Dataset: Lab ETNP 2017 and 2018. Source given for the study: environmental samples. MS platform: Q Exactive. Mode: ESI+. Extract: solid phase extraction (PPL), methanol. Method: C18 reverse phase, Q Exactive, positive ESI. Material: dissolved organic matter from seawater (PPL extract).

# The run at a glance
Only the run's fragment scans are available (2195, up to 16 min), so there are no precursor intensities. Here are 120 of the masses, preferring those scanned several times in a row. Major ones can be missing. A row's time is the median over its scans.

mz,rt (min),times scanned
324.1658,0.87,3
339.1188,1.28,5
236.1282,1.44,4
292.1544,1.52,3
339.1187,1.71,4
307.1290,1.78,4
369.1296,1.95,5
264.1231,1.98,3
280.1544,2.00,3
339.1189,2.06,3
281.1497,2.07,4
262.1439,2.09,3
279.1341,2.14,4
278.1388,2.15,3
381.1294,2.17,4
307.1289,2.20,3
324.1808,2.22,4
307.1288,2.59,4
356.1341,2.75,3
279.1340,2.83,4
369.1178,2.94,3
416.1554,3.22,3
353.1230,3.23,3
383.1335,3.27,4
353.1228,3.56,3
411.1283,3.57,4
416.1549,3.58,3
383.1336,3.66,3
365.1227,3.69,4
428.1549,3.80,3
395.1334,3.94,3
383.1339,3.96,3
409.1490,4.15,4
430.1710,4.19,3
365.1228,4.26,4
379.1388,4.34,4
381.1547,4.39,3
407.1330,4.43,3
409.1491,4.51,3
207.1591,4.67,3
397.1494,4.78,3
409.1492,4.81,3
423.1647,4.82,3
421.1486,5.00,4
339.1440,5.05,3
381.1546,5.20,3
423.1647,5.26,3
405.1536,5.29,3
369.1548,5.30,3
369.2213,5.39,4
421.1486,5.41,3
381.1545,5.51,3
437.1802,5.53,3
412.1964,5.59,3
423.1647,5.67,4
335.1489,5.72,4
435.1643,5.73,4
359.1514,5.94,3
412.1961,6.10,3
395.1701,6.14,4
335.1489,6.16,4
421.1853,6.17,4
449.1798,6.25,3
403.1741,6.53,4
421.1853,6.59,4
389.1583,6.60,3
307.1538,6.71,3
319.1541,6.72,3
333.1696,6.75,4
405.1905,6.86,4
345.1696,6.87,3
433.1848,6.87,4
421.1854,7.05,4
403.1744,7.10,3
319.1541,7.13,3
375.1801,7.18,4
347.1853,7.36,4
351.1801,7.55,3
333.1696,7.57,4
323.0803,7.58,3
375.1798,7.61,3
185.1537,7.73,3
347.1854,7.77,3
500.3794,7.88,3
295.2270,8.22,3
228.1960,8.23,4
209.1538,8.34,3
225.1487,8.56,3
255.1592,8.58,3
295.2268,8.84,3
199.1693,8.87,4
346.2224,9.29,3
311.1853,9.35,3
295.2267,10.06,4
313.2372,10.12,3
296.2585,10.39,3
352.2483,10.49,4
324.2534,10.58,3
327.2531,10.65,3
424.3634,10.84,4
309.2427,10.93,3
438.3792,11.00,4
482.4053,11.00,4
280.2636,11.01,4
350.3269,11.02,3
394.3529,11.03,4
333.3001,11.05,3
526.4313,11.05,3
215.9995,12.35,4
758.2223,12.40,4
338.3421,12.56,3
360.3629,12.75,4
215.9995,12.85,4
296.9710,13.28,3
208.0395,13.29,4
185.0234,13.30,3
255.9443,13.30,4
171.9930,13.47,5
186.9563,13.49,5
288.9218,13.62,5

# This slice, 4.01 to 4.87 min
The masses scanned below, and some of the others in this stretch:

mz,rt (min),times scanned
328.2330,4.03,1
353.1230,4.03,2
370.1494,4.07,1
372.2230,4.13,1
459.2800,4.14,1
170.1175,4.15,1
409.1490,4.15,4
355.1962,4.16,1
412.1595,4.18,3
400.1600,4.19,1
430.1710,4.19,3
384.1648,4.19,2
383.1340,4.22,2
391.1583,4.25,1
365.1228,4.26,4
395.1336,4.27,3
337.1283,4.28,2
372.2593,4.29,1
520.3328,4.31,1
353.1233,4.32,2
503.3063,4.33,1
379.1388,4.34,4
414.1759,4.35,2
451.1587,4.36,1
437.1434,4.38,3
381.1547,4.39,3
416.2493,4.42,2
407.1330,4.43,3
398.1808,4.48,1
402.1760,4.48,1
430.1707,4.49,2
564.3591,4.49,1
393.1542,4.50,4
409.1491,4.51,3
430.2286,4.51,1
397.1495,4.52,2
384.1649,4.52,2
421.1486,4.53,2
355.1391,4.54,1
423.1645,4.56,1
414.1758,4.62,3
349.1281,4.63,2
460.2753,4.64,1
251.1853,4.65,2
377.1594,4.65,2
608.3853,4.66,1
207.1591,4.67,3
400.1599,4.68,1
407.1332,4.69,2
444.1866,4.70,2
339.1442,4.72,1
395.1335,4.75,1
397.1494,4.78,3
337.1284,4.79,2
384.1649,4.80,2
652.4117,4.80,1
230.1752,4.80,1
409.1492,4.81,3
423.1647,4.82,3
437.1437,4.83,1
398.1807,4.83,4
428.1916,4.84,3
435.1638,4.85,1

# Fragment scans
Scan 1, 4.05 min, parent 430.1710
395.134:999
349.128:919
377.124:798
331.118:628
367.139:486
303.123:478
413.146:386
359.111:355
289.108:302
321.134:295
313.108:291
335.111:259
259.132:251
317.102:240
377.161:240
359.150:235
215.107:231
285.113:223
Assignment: Ion C19H28NO10+, likely [M+NH4]+ of C19H24O10; structure open. Confidence 0.96.
Assigned peaks: 395.134: C19H23O9+ (H2O + NH3 lost); 377.124: C19H21O8+ (2 H2O + NH3 lost); 367.139: C18H23O8+ (CH5NO2 lost); 349.128: C18H21O7+; 331.118: C18H19O6+; 321.134: C17H21O6+; 317.102: C17H17O6+; 313.108: C18H17O5+; 303.123: C17H19O5+; 289.108: C16H17O5+; 285.113: C17H17O4+; 259.132: C16H19O3+; 215.107: C14H15O2+

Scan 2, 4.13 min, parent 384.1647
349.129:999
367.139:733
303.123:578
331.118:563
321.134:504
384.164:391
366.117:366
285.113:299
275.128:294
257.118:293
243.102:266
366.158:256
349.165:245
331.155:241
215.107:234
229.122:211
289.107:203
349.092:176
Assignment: Ion C18H26NO8+, likely [M+NH4]+ of C18H22O8; structure open. Confidence 0.97.
Assigned peaks: 384.164: C18H26NO8+ precursor; 367.139: C18H23O8+ (NH3 lost); 349.129: C18H21O7+ (H2O + NH3 lost); 331.118: C18H19O6+ (2 H2O + NH3 lost); 321.134: C17H21O6+ (CH5NO2 lost); 303.123: C17H19O5+; 289.107: C16H17O5+; 285.113: C17H17O4+; 275.128: C16H19O4+; 257.118: C16H17O3+; 243.102: C15H15O3+; 229.122: C15H17O2+; 215.107: C14H15O2+

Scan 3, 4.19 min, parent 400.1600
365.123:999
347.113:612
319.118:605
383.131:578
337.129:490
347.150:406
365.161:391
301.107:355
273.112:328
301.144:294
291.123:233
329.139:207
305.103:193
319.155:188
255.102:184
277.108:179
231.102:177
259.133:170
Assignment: Ion C18H26NO9+, likely [M+NH4]+ of C18H22O9; structure open. Confidence 0.98.
Assigned peaks: 365.123: C18H21O8+ (H2O + NH3 lost); 347.113: C18H19O7+ (2 H2O + NH3 lost); 337.129: C17H21O7+ (CH5NO2 lost); 319.118: C17H19O6+; 305.103: C16H17O6+; 301.107: C17H17O5+; 291.123: C16H19O5+; 277.108: C15H17O5+; 273.112: C16H17O4+; 259.133: C16H19O3+; 255.102: C16H15O3+; 231.102: C14H15O3+

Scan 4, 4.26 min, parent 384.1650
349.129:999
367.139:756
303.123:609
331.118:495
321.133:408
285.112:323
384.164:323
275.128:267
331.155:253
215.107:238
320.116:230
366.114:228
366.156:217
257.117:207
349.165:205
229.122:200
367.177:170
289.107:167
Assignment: Ion formula C18H26NO8+; adduct and structure open. Confidence 1.00.
Assigned peaks: 384.164: C18H26NO8+ precursor; 367.139: C18H23O8+ (NH3 lost); 366.156: C18H24NO7+ (H2O lost); 349.129: C18H21O7+ (H2O + NH3 lost); 331.118: C18H19O6+ (2 H2O + NH3 lost); 321.133: C17H21O6+ (CH5NO2 lost); 303.123: C17H19O5+; 289.107: C16H17O5+; 285.112: C17H17O4+; 275.128: C16H19O4+; 257.117: C16H17O3+; 229.122: C15H17O2+; 215.107: C14H15O2+

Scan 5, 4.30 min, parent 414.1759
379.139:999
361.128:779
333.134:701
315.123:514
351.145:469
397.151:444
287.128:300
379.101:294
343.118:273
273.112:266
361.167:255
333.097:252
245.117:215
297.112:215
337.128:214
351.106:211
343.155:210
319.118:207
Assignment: Ion C19H28NO9+, likely [M+NH4]+ of C19H24O9; structure open. Confidence 0.98.
Assigned peaks: 379.139: C19H23O8+ (H2O + NH3 lost); 361.128: C19H21O7+ (2 H2O + NH3 lost); 351.145: C18H23O7+ (CH5NO2 lost); 343.118: C19H19O6+; 337.128: C17H21O7+ (C2H7NO2 lost); 333.134: C18H21O6+; 333.097: C17H17O7+; 319.118: C17H19O6+; 315.123: C18H19O5+; 297.112: C18H17O4+; 287.128: C17H19O4+; 273.112: C16H17O4+; 245.117: C15H17O3+

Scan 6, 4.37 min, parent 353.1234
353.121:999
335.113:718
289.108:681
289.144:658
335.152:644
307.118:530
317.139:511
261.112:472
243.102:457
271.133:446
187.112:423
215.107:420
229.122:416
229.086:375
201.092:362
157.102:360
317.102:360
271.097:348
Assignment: Ion formula C17H21O8+; adduct and structure open. Confidence 0.97.
Assigned peaks: 353.121: C17H21O8+ precursor; 335.113: C17H19O7+ (H2O lost); 317.102: C17H17O6+ (2 H2O lost); 307.118: C16H19O6+ (CH2O2 lost); 289.108: C16H17O5+ (CH2O2 + H2O lost); 271.097: C16H15O4+; 261.112: C15H17O4+ (C2H4O4 lost); 243.102: C15H15O3+; 229.122: C15H17O2+; 229.086: C14H13O3+; 215.107: C14H15O2+; 201.092: C13H13O2+; 187.112: C13H15O+; 157.102: C12H13+

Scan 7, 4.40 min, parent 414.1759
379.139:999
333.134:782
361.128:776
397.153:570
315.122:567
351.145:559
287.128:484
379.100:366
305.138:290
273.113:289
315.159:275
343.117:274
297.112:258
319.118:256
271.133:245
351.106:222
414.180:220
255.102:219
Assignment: Ion C19H28NO9+, likely [M+NH4]+ of C19H24O9; structure open. Confidence 0.99.
Assigned peaks: 414.180: C19H28NO9+ precursor; 379.139: C19H23O8+ (H2O + NH3 lost); 361.128: C19H21O7+ (2 H2O + NH3 lost); 351.145: C18H23O7+ (CH5NO2 lost); 343.117: C19H19O6+; 333.134: C18H21O6+; 319.118: C17H19O6+; 315.122: C18H19O5+; 305.138: C17H21O5+; 297.112: C18H17O4+; 287.128: C17H19O4+; 273.113: C16H17O4+; 271.133: C17H19O3+; 255.102: C16H15O3+

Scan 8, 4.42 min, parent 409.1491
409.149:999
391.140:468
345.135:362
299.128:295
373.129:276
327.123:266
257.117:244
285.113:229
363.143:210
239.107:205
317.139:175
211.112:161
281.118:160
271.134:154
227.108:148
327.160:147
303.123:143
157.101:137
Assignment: Ion formula C20H25O9+; adduct and structure open. Confidence 1.00.
Assigned peaks: 409.149: C20H25O9+ precursor; 391.140: C20H23O8+ (H2O lost); 373.129: C20H21O7+ (2 H2O lost); 363.143: C19H23O7+ (CH2O2 lost); 345.135: C19H21O6+ (CH2O2 + H2O lost); 327.123: C19H19O5+; 317.139: C18H21O5+ (C2H4O4 lost); 303.123: C17H19O5+; 299.128: C18H19O4+; 285.113: C17H17O4+; 281.118: C18H17O3+; 271.134: C17H19O3+; 257.117: C16H17O3+; 239.107: C16H15O2+; 227.108: C15H15O2+; 211.112: C15H15O+; 157.101: C12H13+

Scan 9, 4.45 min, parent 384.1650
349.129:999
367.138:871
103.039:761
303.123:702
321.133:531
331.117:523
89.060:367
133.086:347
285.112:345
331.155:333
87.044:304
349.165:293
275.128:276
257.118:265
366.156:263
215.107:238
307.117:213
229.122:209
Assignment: Ion formula C18H26NO8+; adduct and structure open. Confidence 1.00.
Assigned peaks: 367.138: C18H23O8+ (NH3 lost); 366.156: C18H24NO7+ (H2O lost); 349.129: C18H21O7+ (H2O + NH3 lost); 331.117: C18H19O6+ (2 H2O + NH3 lost); 321.133: C17H21O6+ (CH5NO2 lost); 307.117: C16H19O6+ (C2H7NO2 lost); 303.123: C17H19O5+; 285.112: C17H17O4+; 275.128: C16H19O4+; 257.118: C16H17O3+; 229.122: C15H17O2+; 215.107: C14H15O2+; 133.086: C6H13O3+; 103.039: C4H7O3+; 89.060: C4H9O2+; 87.044: C4H7O2+

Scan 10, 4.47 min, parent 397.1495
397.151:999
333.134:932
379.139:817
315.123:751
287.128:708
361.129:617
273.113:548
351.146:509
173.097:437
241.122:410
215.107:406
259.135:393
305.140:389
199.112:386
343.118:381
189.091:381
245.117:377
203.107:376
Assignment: Ion formula C19H25O9+; adduct and structure open. Confidence 1.00.
Assigned peaks: 397.151: C19H25O9+ precursor; 379.139: C19H23O8+ (H2O lost); 361.129: C19H21O7+ (2 H2O lost); 343.118: C19H19O6+ (3 H2O lost); 333.134: C18H21O6+ (CH2O2 + H2O lost); 315.123: C18H19O5+; 305.140: C17H21O5+ (C2H4O4 lost); 287.128: C17H19O4+; 273.113: C16H17O4+; 245.117: C15H17O3+; 241.122: C16H17O2+; 215.107: C14H15O2+; 203.107: C13H15O2+; 199.112: C14H15O+; 189.091: C12H13O2+; 173.097: C12H13O+

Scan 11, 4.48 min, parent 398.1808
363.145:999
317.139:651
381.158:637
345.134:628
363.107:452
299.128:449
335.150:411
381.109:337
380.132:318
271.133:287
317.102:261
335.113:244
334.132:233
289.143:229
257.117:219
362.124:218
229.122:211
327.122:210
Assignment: Ion C19H28NO8+, likely [M+NH4]+ of C19H24O8; structure open. Confidence 0.97.
Assigned peaks: 363.145: C19H23O7+ (H2O + NH3 lost); 345.134: C19H21O6+ (2 H2O + NH3 lost); 335.150: C18H23O6+ (CH5NO2 lost); 335.113: C17H19O7+; 327.122: C19H19O5+; 317.139: C18H21O5+; 317.102: C17H17O6+; 299.128: C18H19O4+; 289.143: C17H21O4+; 271.133: C17H19O3+; 257.117: C16H17O3+; 229.122: C15H17O2+

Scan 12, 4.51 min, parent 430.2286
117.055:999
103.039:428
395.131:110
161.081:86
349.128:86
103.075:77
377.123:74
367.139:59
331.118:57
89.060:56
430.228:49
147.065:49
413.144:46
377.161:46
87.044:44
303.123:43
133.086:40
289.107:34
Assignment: Ion C17H36NO11+, likely [M+NH4]+ of C17H32O11; structure open. Confidence 0.99.
Structure candidates for C17H32O11 [M+NH4]+, most likely first: COC(=O)COCCOCCOCCOCCOCCOCCOCC(=O)O: 0.44; not listed: 0.56
Assigned peaks: 430.228: C17H36NO11+ precursor; 161.081: C7H13O4+; 147.065: C6H11O4+; 133.086: C6H13O3+; 117.055: C5H9O3+; 103.075: C5H11O2+; 103.039: C4H7O3+; 89.060: C4H9O2+; 87.044: C4H7O2+

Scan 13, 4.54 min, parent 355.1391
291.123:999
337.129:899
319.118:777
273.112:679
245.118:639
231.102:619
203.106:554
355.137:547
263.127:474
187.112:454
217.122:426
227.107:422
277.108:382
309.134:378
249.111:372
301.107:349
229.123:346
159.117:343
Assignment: Ion C17H23O8+, likely [M+H]+ of C17H22O8; structure open. Confidence 0.94.
Assigned peaks: 355.137: C17H23O8+ precursor; 337.129: C17H21O7+ (H2O lost); 319.118: C17H19O6+ (2 H2O lost); 309.134: C16H21O6+ (CH2O2 lost); 301.107: C17H17O5+ (3 H2O lost); 291.123: C16H19O5+ (CH2O2 + H2O lost); 277.108: C15H17O5+ (C2H6O3 lost); 273.112: C16H17O4+; 263.127: C15H19O4+ (C2H4O4 lost); 245.118: C15H17O3+; 231.102: C14H15O3+; 229.123: C15H17O2+; 227.107: C15H15O2+; 217.122: C14H17O2+; 203.106: C13H15O2+; 187.112: C13H15O+; 159.117: C12H15+

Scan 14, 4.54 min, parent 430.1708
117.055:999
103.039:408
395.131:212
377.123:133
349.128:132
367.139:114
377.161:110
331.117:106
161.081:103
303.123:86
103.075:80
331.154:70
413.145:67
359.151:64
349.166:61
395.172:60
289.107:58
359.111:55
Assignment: Ion C19H28NO10+, likely [M+NH4]+ of C19H24O10; structure open. Confidence 0.97.
Assigned peaks: 413.145: C19H25O10+ (NH3 lost); 377.123: C19H21O8+ (2 H2O + NH3 lost); 367.139: C18H23O8+ (CH5NO2 lost); 349.128: C18H21O7+; 331.117: C18H19O6+; 303.123: C17H19O5+; 289.107: C16H17O5+; 161.081: C7H13O4+; 117.055: C5H9O3+; 103.075: C5H11O2+; 103.039: C4H7O3+

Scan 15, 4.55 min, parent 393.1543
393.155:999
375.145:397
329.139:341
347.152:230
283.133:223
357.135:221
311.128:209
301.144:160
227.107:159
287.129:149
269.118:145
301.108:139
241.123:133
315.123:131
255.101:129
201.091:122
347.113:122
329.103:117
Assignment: Ion C20H25O8+, likely [M+H]+ of C20H24O8; structure open. Confidence 0.92.
Assigned peaks: 393.155: C20H25O8+ precursor; 375.145: C20H23O7+ (H2O lost); 357.135: C20H21O6+ (2 H2O lost); 347.113: C18H19O7+ (C2H6O lost); 329.139: C19H21O5+ (CH2O2 + H2O lost); 329.103: C18H17O6+; 315.123: C18H19O5+ (C2H6O3 lost); 311.128: C19H19O4+; 301.144: C18H21O4+ (C2H4O4 lost); 301.108: C17H17O5+ (C3H8O3 lost); 283.133: C18H19O3+; 269.118: C17H17O3+; 255.101: C16H15O3+; 241.123: C16H17O2+; 227.107: C15H15O2+; 201.091: C13H13O2+

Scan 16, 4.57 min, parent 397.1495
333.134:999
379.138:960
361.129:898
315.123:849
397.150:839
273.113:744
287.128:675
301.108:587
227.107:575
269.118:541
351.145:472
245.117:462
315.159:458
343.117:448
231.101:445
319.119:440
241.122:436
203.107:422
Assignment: Ion formula C19H25O9+; adduct and structure open. Confidence 1.00.
Assigned peaks: 397.150: C19H25O9+ precursor; 379.138: C19H23O8+ (H2O lost); 361.129: C19H21O7+ (2 H2O lost); 351.145: C18H23O7+ (CH2O2 lost); 343.117: C19H19O6+ (3 H2O lost); 333.134: C18H21O6+ (CH2O2 + H2O lost); 315.123: C18H19O5+; 301.108: C17H17O5+; 287.128: C17H19O4+; 273.113: C16H17O4+; 269.118: C17H17O3+; 245.117: C15H17O3+; 241.122: C16H17O2+; 231.101: C14H15O3+; 227.107: C15H15O2+; 203.107: C13H15O2+

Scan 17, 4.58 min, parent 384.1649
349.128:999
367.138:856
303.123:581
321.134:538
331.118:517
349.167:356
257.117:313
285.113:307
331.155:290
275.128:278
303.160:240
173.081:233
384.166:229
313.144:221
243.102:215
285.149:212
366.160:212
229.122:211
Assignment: Ion C18H26NO8+, likely [M+NH4]+ of C18H22O8; structure open. Confidence 0.96.
Assigned peaks: 384.166: C18H26NO8+ precursor; 349.128: C18H21O7+ (H2O + NH3 lost); 331.118: C18H19O6+ (2 H2O + NH3 lost); 321.134: C17H21O6+ (CH5NO2 lost); 303.123: C17H19O5+; 285.113: C17H17O4+; 275.128: C16H19O4+; 257.117: C16H17O3+; 243.102: C15H15O3+; 229.122: C15H17O2+; 173.081: C8H13O4+

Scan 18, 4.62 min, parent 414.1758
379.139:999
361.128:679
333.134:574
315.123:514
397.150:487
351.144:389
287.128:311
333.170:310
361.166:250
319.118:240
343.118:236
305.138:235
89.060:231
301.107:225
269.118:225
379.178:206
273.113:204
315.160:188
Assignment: Ion C19H28NO9+, likely [M+NH4]+ of C19H24O9; structure open. Confidence 0.97.
Assigned peaks: 397.150: C19H25O9+ (NH3 lost); 379.139: C19H23O8+ (H2O + NH3 lost); 361.128: C19H21O7+ (2 H2O + NH3 lost); 351.144: C18H23O7+ (CH5NO2 lost); 343.118: C19H19O6+; 333.134: C18H21O6+; 319.118: C17H19O6+; 315.123: C18H19O5+; 305.138: C17H21O5+; 301.107: C17H17O5+; 287.128: C17H19O4+; 273.113: C16H17O4+; 269.118: C17H17O3+; 89.060: C4H9O2+

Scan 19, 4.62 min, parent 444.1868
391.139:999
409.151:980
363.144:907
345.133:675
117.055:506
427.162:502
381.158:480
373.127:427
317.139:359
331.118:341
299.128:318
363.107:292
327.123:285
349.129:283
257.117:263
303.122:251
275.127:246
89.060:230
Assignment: Ion C20H30NO10+, likely [M+NH4]+ of C20H26O10; structure open. Confidence 0.95.
Assigned peaks: 409.151: C20H25O9+ (H2O + NH3 lost); 391.139: C20H23O8+ (2 H2O + NH3 lost); 363.144: C19H23O7+; 363.107: C18H19O8+; 349.129: C18H21O7+; 345.133: C19H21O6+; 331.118: C18H19O6+; 327.123: C19H19O5+; 317.139: C18H21O5+; 303.122: C17H19O5+; 299.128: C18H19O4+; 275.127: C16H19O4+; 117.055: C5H9O3+; 89.060: C4H9O2+

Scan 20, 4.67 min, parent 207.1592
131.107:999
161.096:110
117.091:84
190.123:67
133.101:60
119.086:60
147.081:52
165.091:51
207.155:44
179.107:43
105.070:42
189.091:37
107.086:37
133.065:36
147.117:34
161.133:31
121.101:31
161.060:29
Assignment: Ion C10H23O4+, likely [M+H]+ of C10H22O4; structure open. Confidence 0.97. Likely class: Organooxygen compounds.
Assigned peaks: 131.107: C7H15O2+ (C3H8O2 lost); 119.086: C9H11+; 117.091: C6H13O2+ (C4H10O2 lost); 105.070: C8H9+

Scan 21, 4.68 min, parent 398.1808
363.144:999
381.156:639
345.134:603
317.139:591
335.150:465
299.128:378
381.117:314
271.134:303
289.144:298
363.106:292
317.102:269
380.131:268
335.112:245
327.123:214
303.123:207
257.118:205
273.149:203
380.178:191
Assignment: Ion C19H28NO8+, likely [M+NH4]+ of C19H24O8; structure open. Confidence 0.97.
Assigned peaks: 363.144: C19H23O7+ (H2O + NH3 lost); 345.134: C19H21O6+ (2 H2O + NH3 lost); 335.150: C18H23O6+ (CH5NO2 lost); 335.112: C17H19O7+; 327.123: C19H19O5+; 317.139: C18H21O5+; 317.102: C17H17O6+; 303.123: C17H19O5+; 299.128: C18H19O4+; 289.144: C17H21O4+; 273.149: C17H21O3+; 271.134: C17H19O3+; 257.118: C16H17O3+

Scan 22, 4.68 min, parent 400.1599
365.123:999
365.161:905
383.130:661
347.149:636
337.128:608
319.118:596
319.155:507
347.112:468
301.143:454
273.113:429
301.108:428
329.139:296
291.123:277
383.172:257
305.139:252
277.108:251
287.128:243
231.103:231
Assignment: Ion C18H26NO9+, likely [M+NH4]+ of C18H22O9; structure open. Confidence 0.97.
Assigned peaks: 365.123: C18H21O8+ (H2O + NH3 lost); 347.112: C18H19O7+ (2 H2O + NH3 lost); 337.128: C17H21O7+ (CH5NO2 lost); 319.118: C17H19O6+; 305.139: C17H21O5+ (CH5NO4 lost); 301.108: C17H17O5+; 291.123: C16H19O5+; 287.128: C17H19O4+; 277.108: C15H17O5+; 273.113: C16H17O4+

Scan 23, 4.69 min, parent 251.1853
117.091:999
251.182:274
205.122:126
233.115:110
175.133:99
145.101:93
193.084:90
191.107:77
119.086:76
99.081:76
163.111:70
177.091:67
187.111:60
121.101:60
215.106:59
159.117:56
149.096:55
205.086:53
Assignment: Ion C12H27O5+, likely [M+H]+ of C12H26O5; structure open. Confidence 0.98. Likely class: Organooxygen compounds.
Assigned peaks: 175.133: C9H19O3+ (C3H8O2 lost); 163.111: C11H15O+; 149.096: C10H13O+; 121.101: C9H13+; 119.086: C9H11+; 117.091: C6H13O2+; 99.081: C6H11O+

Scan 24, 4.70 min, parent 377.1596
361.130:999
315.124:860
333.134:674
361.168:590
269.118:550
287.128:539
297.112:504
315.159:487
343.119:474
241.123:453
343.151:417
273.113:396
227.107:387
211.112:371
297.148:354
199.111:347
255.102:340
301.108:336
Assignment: Ion formula C20H25O7+; adduct and structure open. Confidence 0.96.
Assigned peaks: 361.130: C19H21O7+ (CH4 lost); 333.134: C18H21O6+ (C2H4O lost); 315.159: C19H23O4+ (CH2O3 lost); 315.124: C18H19O5+ (C2H6O2 lost); 301.108: C17H17O5+ (C3H8O2 lost); 297.148: C19H21O3+ (CH4O4 lost); 297.112: C18H17O4+; 287.128: C17H19O4+ (C3H6O3 lost); 273.113: C16H17O4+; 269.118: C17H17O3+; 255.102: C16H15O3+; 241.123: C16H17O2+; 227.107: C15H15O2+; 211.112: C15H15O+; 199.111: C14H15O+

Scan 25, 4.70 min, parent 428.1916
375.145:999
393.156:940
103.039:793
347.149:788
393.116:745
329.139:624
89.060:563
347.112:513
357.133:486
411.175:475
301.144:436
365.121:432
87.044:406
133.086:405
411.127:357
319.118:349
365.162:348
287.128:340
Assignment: Ion C20H30NO9+, likely [M+NH4]+ of C20H26O9; structure open. Confidence 0.98.
Assigned peaks: 375.145: C20H23O7+ (2 H2O + NH3 lost); 357.133: C20H21O6+; 347.149: C19H23O6+; 347.112: C18H19O7+; 329.139: C19H21O5+; 319.118: C17H19O6+; 301.144: C18H21O4+; 287.128: C17H19O4+; 133.086: C6H13O3+; 103.039: C4H7O3+; 89.060: C4H9O2+; 87.044: C4H7O2+

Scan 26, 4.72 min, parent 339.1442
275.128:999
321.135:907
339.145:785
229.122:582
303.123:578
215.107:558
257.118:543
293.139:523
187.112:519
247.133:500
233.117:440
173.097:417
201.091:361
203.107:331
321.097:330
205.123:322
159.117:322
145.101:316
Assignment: Ion C17H23O7+, likely [M+H]+ of C17H22O7; structure open. Confidence 0.95.
Assigned peaks: 339.145: C17H23O7+ precursor; 303.123: C17H19O5+ (2 H2O lost); 293.139: C16H21O5+ (CH2O2 lost); 275.128: C16H19O4+ (CH2O2 + H2O lost); 257.118: C16H17O3+; 247.133: C15H19O3+ (C2H4O4 lost); 233.117: C14H17O3+; 229.122: C15H17O2+; 215.107: C14H15O2+; 205.123: C13H17O2+; 203.107: C13H15O2+; 201.091: C13H13O2+; 187.112: C13H15O+; 173.097: C12H13O+; 159.117: C12H15+; 145.101: C11H13+

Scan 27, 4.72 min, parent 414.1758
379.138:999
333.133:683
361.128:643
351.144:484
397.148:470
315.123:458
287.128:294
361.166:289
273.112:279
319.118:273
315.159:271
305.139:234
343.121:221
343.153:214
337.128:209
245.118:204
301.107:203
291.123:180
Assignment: Ion C19H28NO9+, likely [M+NH4]+ of C19H24O9; structure open. Confidence 0.98.
Assigned peaks: 379.138: C19H23O8+ (H2O + NH3 lost); 361.128: C19H21O7+ (2 H2O + NH3 lost); 351.144: C18H23O7+ (CH5NO2 lost); 337.128: C17H21O7+ (C2H7NO2 lost); 333.133: C18H21O6+; 319.118: C17H19O6+; 315.123: C18H19O5+; 305.139: C17H21O5+; 301.107: C17H17O5+; 291.123: C16H19O5+; 287.128: C17H19O4+; 273.112: C16H17O4+; 245.118: C15H17O3+

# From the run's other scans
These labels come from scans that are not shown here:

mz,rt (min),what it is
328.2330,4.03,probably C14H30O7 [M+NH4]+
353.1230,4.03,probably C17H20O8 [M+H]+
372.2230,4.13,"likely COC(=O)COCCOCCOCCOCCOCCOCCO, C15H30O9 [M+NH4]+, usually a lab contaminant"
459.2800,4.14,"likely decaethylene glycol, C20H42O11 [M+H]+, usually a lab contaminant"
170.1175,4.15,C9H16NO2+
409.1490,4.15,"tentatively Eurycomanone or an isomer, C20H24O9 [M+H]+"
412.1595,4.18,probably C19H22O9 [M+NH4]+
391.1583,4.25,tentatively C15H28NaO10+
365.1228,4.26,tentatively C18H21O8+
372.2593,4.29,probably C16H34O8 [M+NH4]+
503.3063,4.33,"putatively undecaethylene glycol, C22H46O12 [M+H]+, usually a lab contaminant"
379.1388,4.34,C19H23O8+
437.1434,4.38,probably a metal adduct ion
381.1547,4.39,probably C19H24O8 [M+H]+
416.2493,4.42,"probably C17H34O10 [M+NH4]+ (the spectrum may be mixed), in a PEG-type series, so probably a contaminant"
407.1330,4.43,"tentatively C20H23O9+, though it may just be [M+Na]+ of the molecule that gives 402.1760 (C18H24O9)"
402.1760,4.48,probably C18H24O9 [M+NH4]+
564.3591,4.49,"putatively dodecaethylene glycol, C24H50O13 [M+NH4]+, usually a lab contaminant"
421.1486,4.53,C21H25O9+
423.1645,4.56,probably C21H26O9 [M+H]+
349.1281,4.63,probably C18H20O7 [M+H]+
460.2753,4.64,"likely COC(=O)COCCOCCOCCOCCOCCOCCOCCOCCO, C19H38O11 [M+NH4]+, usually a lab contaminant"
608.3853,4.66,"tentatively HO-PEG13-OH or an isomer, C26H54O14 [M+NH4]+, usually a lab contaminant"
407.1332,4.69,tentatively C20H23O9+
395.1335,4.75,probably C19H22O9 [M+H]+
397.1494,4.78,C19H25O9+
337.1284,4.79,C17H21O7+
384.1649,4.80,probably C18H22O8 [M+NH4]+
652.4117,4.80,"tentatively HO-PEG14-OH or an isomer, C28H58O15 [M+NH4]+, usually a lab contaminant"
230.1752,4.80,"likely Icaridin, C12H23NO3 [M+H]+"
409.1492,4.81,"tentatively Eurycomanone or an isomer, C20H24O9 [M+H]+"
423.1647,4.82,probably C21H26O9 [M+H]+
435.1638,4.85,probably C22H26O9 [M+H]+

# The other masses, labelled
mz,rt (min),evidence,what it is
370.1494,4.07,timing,probably [M+NH4]+ of the molecule that gives 353.1230 (C17H20O8)
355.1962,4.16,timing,"probably [M+H]+ of the molecule that gives 372.2230 (likely COC(=O)COCCOCCOCCOCCOCCOCCO), usually a lab contaminant"
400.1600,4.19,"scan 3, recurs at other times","probably C18H22O9 [M+NH4]+ (perhaps background, or a peak's tail)"
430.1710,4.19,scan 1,probably C19H24O10 [M+NH4]+
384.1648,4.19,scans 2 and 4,probably C18H22O8 [M+NH4]+
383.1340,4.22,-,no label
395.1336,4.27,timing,probably [M+H-H2O]+ of the molecule that gives 430.1710 (C19H24O10)
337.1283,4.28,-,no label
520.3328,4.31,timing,"probably [M+NH4]+ of the molecule that gives 503.3063 (putatively undecaethylene glycol), usually a lab contaminant"
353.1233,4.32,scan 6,C17H21O8+
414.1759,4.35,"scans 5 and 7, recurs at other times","probably C19H24O9 [M+NH4]+ (perhaps background, or a peak's tail)"
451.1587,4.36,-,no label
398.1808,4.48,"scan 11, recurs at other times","probably C19H24O8 [M+NH4]+ (perhaps background, or a peak's tail)"
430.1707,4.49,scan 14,probably C19H24O10 [M+NH4]+
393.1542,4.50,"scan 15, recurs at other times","probably C20H24O8 [M+H]+ (perhaps background, or a peak's tail)"
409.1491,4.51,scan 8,C20H25O9+
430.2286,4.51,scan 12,probably C17H32O11 [M+NH4]+
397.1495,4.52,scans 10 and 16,C19H25O9+
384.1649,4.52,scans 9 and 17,probably C18H22O8 [M+NH4]+
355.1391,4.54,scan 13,probably C17H22O8 [M+H]+
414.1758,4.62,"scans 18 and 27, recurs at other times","probably C19H24O9 [M+NH4]+ (perhaps background, or a peak's tail)"
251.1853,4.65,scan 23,probably C12H26O5 [M+H]+
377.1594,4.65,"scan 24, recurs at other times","C20H25O7+ (perhaps background, or a peak's tail)"
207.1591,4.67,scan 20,probably C10H22O4 [M+H]+
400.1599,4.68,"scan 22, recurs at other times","probably C18H22O9 [M+NH4]+ (perhaps background, or a peak's tail)"
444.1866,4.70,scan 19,probably C20H26O10 [M+NH4]+
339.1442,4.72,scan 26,probably C17H22O7 [M+H]+
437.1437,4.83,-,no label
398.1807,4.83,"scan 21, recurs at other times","probably C19H24O8 [M+NH4]+ (perhaps background, or a peak's tail)"
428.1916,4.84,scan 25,probably C20H26O9 [M+NH4]+

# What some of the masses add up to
- At 4.03 min, 2 masses probably come from one molecule, C17H20O8: 353.1230 [M+H]+ and 370.1494 [M+NH4]+.
- At 4.13 min, 2 masses probably come from one molecule, likely COC(=O)COCCOCCOCCOCCOCCOCCO (C15H30O9), usually a lab contaminant: 372.2230 [M+NH4]+ and 355.1962 [M+H]+.
- At 4.19 min, 2 masses probably come from one molecule, C19H24O10: 430.1710 [M+NH4]+ and 395.1336 [M+H-H2O]+.
- At 4.33 min, 2 masses probably come from one molecule, putatively undecaethylene glycol (C22H46O12), usually a lab contaminant: 503.3063 [M+H]+ and 520.3328 [M+NH4]+.